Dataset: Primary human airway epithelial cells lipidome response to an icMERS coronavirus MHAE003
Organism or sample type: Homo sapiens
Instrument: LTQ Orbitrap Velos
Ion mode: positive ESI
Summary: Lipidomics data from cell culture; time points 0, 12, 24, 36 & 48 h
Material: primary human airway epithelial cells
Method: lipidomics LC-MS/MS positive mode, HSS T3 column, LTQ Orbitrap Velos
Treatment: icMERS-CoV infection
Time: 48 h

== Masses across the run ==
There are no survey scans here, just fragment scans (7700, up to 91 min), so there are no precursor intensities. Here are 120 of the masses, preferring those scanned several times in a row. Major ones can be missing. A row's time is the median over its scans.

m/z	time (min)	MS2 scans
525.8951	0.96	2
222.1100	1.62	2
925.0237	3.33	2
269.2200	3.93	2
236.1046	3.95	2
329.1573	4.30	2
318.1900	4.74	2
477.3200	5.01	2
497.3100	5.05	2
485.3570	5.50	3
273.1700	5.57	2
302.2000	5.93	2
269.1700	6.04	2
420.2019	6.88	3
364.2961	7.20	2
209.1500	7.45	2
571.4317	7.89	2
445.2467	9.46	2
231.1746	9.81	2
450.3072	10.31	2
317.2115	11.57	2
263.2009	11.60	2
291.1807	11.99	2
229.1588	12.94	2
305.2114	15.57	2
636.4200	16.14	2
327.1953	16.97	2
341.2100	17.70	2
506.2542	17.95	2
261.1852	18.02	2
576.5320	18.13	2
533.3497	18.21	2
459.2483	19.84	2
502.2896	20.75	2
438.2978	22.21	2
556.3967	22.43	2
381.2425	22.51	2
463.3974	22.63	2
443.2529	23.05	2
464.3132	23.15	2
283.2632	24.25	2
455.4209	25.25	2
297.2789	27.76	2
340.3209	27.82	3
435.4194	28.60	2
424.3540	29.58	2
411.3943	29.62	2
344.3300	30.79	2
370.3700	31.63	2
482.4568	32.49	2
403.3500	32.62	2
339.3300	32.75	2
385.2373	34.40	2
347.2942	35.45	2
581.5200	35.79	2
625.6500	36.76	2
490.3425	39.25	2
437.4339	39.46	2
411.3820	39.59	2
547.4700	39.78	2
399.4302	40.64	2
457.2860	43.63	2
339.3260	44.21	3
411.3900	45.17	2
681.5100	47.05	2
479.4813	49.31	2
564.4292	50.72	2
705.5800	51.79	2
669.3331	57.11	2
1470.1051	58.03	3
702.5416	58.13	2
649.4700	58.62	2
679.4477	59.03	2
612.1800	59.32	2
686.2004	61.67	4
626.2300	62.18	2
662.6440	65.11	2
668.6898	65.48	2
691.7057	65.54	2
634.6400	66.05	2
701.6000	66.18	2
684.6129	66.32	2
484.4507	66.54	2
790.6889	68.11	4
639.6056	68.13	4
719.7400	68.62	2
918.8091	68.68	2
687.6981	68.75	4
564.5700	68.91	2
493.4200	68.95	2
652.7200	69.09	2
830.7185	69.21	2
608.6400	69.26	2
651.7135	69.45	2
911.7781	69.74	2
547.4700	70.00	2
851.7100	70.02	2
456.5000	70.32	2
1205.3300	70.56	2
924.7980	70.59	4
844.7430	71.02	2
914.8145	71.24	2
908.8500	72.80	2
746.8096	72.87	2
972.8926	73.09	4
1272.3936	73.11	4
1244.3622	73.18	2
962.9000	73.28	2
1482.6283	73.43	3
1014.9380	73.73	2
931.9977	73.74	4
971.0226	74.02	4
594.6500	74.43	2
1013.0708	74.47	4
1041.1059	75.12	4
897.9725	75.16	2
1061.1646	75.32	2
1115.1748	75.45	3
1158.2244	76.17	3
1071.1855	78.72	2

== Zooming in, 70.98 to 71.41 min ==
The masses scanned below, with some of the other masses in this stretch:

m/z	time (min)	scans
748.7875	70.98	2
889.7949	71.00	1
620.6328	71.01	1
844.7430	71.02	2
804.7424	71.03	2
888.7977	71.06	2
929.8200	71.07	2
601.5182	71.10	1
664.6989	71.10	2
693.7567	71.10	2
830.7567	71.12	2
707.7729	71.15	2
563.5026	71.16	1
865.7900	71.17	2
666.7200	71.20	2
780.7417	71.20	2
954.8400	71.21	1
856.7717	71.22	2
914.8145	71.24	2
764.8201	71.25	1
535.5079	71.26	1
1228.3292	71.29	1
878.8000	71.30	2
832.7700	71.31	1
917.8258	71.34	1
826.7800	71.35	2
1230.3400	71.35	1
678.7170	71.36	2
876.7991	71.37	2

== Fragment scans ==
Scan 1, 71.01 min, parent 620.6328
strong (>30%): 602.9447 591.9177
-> Ion formula probably C41H82NO2+. This scan alone may not settle the call.

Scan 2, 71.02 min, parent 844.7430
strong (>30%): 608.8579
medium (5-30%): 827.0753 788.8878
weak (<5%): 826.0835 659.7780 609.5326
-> Ion formula probably C53H98NO6+. This scan alone may not settle the call. Much of the strong signal is not assigned to this ion.

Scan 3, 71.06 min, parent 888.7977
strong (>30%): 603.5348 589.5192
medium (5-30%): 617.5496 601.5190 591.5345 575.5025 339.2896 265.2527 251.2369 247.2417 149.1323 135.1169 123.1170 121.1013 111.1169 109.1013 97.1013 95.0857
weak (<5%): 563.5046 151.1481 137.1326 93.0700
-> triacylglycerol; TG 53:3; C56H102O6; [M+NH4]+. Sum composition; the individual chains are not resolved.
Peaks:
  95.0857 = C7H11+
  97.1013 = C7H13+
  109.1013 = C8H13+
  111.1169 = C8H15+
  121.1013 = C9H13+
  123.1170 = C9H15+
  135.1169 = C10H15+
  137.1326 = C10H17+
  149.1323 = C11H17+
  247.2417 = C18H31+
  251.2369 = C17H31O+
  265.2527 = C18H33O+
  339.2896 = C21H39O3+
  575.5025 = C37H67O4+
  589.5192 = C38H69O4+
  591.5345 = C38H71O4+
  601.5190 = C39H69O4+
  603.5348 = C39H71O4+
  617.5496 = C40H73O4+

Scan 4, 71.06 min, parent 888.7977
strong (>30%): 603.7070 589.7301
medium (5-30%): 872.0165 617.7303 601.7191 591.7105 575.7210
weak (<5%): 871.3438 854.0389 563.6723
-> Ion formula probably C56H106NO6+. This scan alone may not settle the call.

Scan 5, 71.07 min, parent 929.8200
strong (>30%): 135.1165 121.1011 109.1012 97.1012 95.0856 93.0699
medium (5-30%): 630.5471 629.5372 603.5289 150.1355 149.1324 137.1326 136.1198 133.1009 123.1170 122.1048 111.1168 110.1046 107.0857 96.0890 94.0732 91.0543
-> Ion formula probably C58H109N2O6+. This ion alone may not settle the call. Estimated probability 0.66.
Peaks:
  91.0543 = C7H7+
  93.0699 = C7H9+
  95.0856 = C7H11+
  97.1012 = C7H13+
  107.0857 = C8H11+
  109.1012 = C8H13+
  111.1168 = C8H15+
  121.1011 = C9H13+
  123.1170 = C9H15+
  133.1009 = C10H13+
  135.1165 = C10H15+
  137.1326 = C10H17+
  149.1324 = C11H17+
  603.5289 = C34H71N2O6+
  629.5372 = C40H71NO4+•
  630.5471 = C40H72NO4+

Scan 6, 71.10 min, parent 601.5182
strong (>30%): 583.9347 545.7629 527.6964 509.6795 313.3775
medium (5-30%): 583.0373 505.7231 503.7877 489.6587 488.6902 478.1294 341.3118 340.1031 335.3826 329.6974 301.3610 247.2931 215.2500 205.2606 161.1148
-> Ion formula probably C39H69O4+. This scan alone may not settle the call.

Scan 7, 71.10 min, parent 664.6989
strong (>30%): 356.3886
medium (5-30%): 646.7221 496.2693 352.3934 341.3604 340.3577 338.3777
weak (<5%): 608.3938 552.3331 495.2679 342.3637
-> Likely inorganic or metal-containing ion. This scan alone may not settle the call. Estimated probability 0.73.

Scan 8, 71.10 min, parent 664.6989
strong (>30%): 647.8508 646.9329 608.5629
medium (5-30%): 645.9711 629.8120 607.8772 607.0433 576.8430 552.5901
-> Likely inorganic or metal-containing ion. This scan alone may not settle the call. Estimated probability 0.77.

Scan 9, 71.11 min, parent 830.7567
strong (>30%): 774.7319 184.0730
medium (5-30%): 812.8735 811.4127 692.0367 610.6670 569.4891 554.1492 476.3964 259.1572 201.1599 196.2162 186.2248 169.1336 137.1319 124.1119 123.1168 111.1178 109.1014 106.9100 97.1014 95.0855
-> Low-mass fragments fit 124.1119 C8H14N+, 123.1168 C9H15+, 111.1178 C8H15+, 109.1014 C8H13+, 97.1014 C7H13+, 95.0855 C7H11+.

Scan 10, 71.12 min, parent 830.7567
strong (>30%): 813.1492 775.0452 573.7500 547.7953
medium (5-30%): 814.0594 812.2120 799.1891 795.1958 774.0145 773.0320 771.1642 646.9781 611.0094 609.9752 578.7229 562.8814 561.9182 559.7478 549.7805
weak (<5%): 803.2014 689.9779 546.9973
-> Ion formula probably C53H100NO5+. This scan alone may not settle the call. Much of the strong signal is not assigned to this ion.

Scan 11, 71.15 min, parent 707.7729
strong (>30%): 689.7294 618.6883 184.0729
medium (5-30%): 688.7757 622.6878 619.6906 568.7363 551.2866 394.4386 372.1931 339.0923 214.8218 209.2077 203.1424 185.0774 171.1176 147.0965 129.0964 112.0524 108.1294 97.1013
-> Low-mass fragments fit 171.1176 C13H15+, 97.1013 C7H13+.

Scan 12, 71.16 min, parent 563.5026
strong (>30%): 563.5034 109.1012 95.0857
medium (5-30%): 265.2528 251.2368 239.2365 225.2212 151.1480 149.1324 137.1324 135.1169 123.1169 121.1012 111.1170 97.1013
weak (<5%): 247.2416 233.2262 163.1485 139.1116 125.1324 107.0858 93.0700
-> Ion formula probably C36H67O4+.
Peaks:
  93.0700 = C7H9+
  95.0857 = C7H11+
  97.1013 = C7H13+
  107.0858 = C8H11+
  109.1012 = C8H13+
  111.1170 = C8H15+
  121.1012 = C9H13+
  123.1169 = C9H15+
  125.1324 = C9H17+
  135.1169 = C10H15+
  137.1324 = C10H17+
  139.1116 = C9H15O+
  149.1324 = C11H17+
  151.1480 = C11H19+
  163.1485 = C12H19+
  225.2212 = C15H29O+
  233.2262 = C17H29+
  239.2365 = C16H31O+
  247.2416 = C18H31+
  251.2368 = C17H31O+
  265.2528 = C18H33O+
  563.5034 = C36H67O4+ (precursor)

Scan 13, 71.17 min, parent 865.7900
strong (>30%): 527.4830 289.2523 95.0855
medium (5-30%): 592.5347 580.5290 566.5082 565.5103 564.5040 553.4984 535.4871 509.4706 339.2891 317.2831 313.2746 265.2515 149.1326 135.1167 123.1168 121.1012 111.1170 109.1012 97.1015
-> Low-mass fragments fit 149.1326 C11H17+, 135.1167 C10H15+, 123.1168 C9H15+, 121.1012 C9H13+, 111.1170 C8H15+, 109.1012 C8H13+, 97.1015 C7H13+, 95.0855 C7H11+.

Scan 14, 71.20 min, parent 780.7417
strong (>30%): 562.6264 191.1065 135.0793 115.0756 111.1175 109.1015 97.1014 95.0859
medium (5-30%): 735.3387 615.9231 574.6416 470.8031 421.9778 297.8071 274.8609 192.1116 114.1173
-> Ion formula probably C49H98NO5+. Estimated probability 0.80. Class: Glycerolipids.
Peaks:
  95.0859 = C7H11+
  97.1014 = C7H13+
  109.1015 = C8H13+
  111.1175 = C8H15+
  115.0756 = C6H11O2+
  191.1065 = C12H15O2+
  562.6264 = C39H80N+

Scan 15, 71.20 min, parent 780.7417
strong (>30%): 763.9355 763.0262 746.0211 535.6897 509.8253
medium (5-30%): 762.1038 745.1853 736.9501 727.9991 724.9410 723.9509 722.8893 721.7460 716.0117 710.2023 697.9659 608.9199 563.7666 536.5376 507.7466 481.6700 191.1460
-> Ion formula probably C49H98NO5+. This scan alone may not settle the call.

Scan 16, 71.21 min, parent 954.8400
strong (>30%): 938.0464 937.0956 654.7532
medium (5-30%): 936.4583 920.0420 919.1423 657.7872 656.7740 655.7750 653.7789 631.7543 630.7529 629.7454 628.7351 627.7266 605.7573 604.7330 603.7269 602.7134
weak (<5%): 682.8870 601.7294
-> Ion formula probably C61H112NO6+. This scan alone may not settle the call. Much of the strong signal is not assigned to this ion.

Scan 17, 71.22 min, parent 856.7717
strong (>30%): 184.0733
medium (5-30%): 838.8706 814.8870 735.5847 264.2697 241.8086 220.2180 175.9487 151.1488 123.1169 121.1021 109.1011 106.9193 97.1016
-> Low-mass fragments fit 151.1488 C11H19+, 123.1169 C9H15+, 121.1021 C9H13+, 109.1011 C8H13+, 97.1016 C7H13+.

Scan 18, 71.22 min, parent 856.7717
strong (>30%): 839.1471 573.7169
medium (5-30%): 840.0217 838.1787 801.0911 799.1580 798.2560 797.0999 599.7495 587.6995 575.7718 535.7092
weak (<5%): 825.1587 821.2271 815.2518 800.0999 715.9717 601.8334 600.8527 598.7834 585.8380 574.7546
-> Ion formula probably C55H102NO5+. This scan alone may not settle the call.

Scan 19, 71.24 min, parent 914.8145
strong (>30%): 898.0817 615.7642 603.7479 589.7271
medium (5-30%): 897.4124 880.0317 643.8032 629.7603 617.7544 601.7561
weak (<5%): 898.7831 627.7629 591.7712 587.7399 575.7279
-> Ion formula probably C58H108NO6+.

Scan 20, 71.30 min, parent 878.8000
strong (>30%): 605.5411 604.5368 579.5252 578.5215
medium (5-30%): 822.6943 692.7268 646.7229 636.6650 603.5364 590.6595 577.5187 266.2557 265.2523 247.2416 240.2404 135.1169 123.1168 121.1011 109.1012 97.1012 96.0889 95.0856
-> Low-mass fragments fit 135.1169 C10H15+, 123.1168 C9H15+, 121.1011 C9H13+, 109.1012 C8H13+, 97.1012 C7H13+, 95.0856 C7H11+.

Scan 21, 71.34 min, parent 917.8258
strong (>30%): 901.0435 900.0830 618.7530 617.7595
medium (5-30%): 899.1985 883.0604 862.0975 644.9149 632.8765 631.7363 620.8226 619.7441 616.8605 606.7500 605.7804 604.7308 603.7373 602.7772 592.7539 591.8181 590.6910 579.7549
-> Composition C57H109N2O6+; not identified further. This ion alone may not settle the call.

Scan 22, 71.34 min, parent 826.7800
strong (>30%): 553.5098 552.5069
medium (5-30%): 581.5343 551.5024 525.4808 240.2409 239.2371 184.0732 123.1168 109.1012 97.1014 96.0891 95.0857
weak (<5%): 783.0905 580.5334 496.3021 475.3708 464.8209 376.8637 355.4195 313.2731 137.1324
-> Low-mass fragments fit 123.1168 C9H15+, 109.1012 C8H13+, 97.1014 C7H13+, 95.0857 C7H11+.

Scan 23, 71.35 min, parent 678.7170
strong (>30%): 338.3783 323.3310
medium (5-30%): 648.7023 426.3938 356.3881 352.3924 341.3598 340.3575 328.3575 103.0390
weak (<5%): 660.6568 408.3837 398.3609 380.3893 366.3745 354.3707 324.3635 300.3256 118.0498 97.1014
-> Ion formula probably C45H92NO2+. This scan alone may not settle the call. Estimated probability 0.69.
Peaks:
  300.3256 = C19H42NO+
  323.3310 = C22H43O+
  328.3575 = C21H46NO+
  338.3783 = C23H48N+
  340.3575 = C22H46NO+
  352.3924 = C24H50N+
  356.3881 = C23H50NO+
  380.3893 = C25H50NO+
  648.7023 = C44H90NO+ (CH2O lost)

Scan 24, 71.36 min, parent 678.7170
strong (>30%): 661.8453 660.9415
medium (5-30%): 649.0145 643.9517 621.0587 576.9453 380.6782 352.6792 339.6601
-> Ion formula probably C45H92NO2+. This scan alone may not settle the call.

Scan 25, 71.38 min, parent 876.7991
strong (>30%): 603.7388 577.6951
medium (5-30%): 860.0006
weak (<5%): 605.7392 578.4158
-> Ion formula probably C55H106NO6+.

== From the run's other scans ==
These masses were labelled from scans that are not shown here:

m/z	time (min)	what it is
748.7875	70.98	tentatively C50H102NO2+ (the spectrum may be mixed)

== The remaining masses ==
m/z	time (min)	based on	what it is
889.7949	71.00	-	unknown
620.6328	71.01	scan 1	tentatively C41H82NO2+
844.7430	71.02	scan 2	tentatively C53H98NO6+ (the spectrum may be mixed)
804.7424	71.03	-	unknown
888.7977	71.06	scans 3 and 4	TG 53:3, C56H102O6 [M+NH4]+
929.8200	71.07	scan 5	tentatively C58H109N2O6+
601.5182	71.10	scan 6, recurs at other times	tentatively C39H69O4+ (perhaps background, or a peak's tail)
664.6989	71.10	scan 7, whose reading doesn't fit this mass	unknown
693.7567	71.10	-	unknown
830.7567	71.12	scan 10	tentatively C53H100NO5+ (the spectrum may be mixed)
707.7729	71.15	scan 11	unknown
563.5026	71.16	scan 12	tentatively C36H67O4+
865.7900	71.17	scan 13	unknown
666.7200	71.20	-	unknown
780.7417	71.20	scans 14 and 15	tentatively C49H98NO5+
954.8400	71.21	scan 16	tentatively C61H112NO6+ (the spectrum may be mixed)
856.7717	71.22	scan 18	tentatively C55H102NO5+
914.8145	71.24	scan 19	tentatively C58H108NO6+
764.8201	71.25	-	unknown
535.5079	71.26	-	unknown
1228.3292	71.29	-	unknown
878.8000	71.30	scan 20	unknown
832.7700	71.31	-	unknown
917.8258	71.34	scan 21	probably C57H109N2O6+
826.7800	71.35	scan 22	unknown
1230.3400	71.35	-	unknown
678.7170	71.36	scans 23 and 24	tentatively C45H92NO2+
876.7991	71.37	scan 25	tentatively C55H106NO6+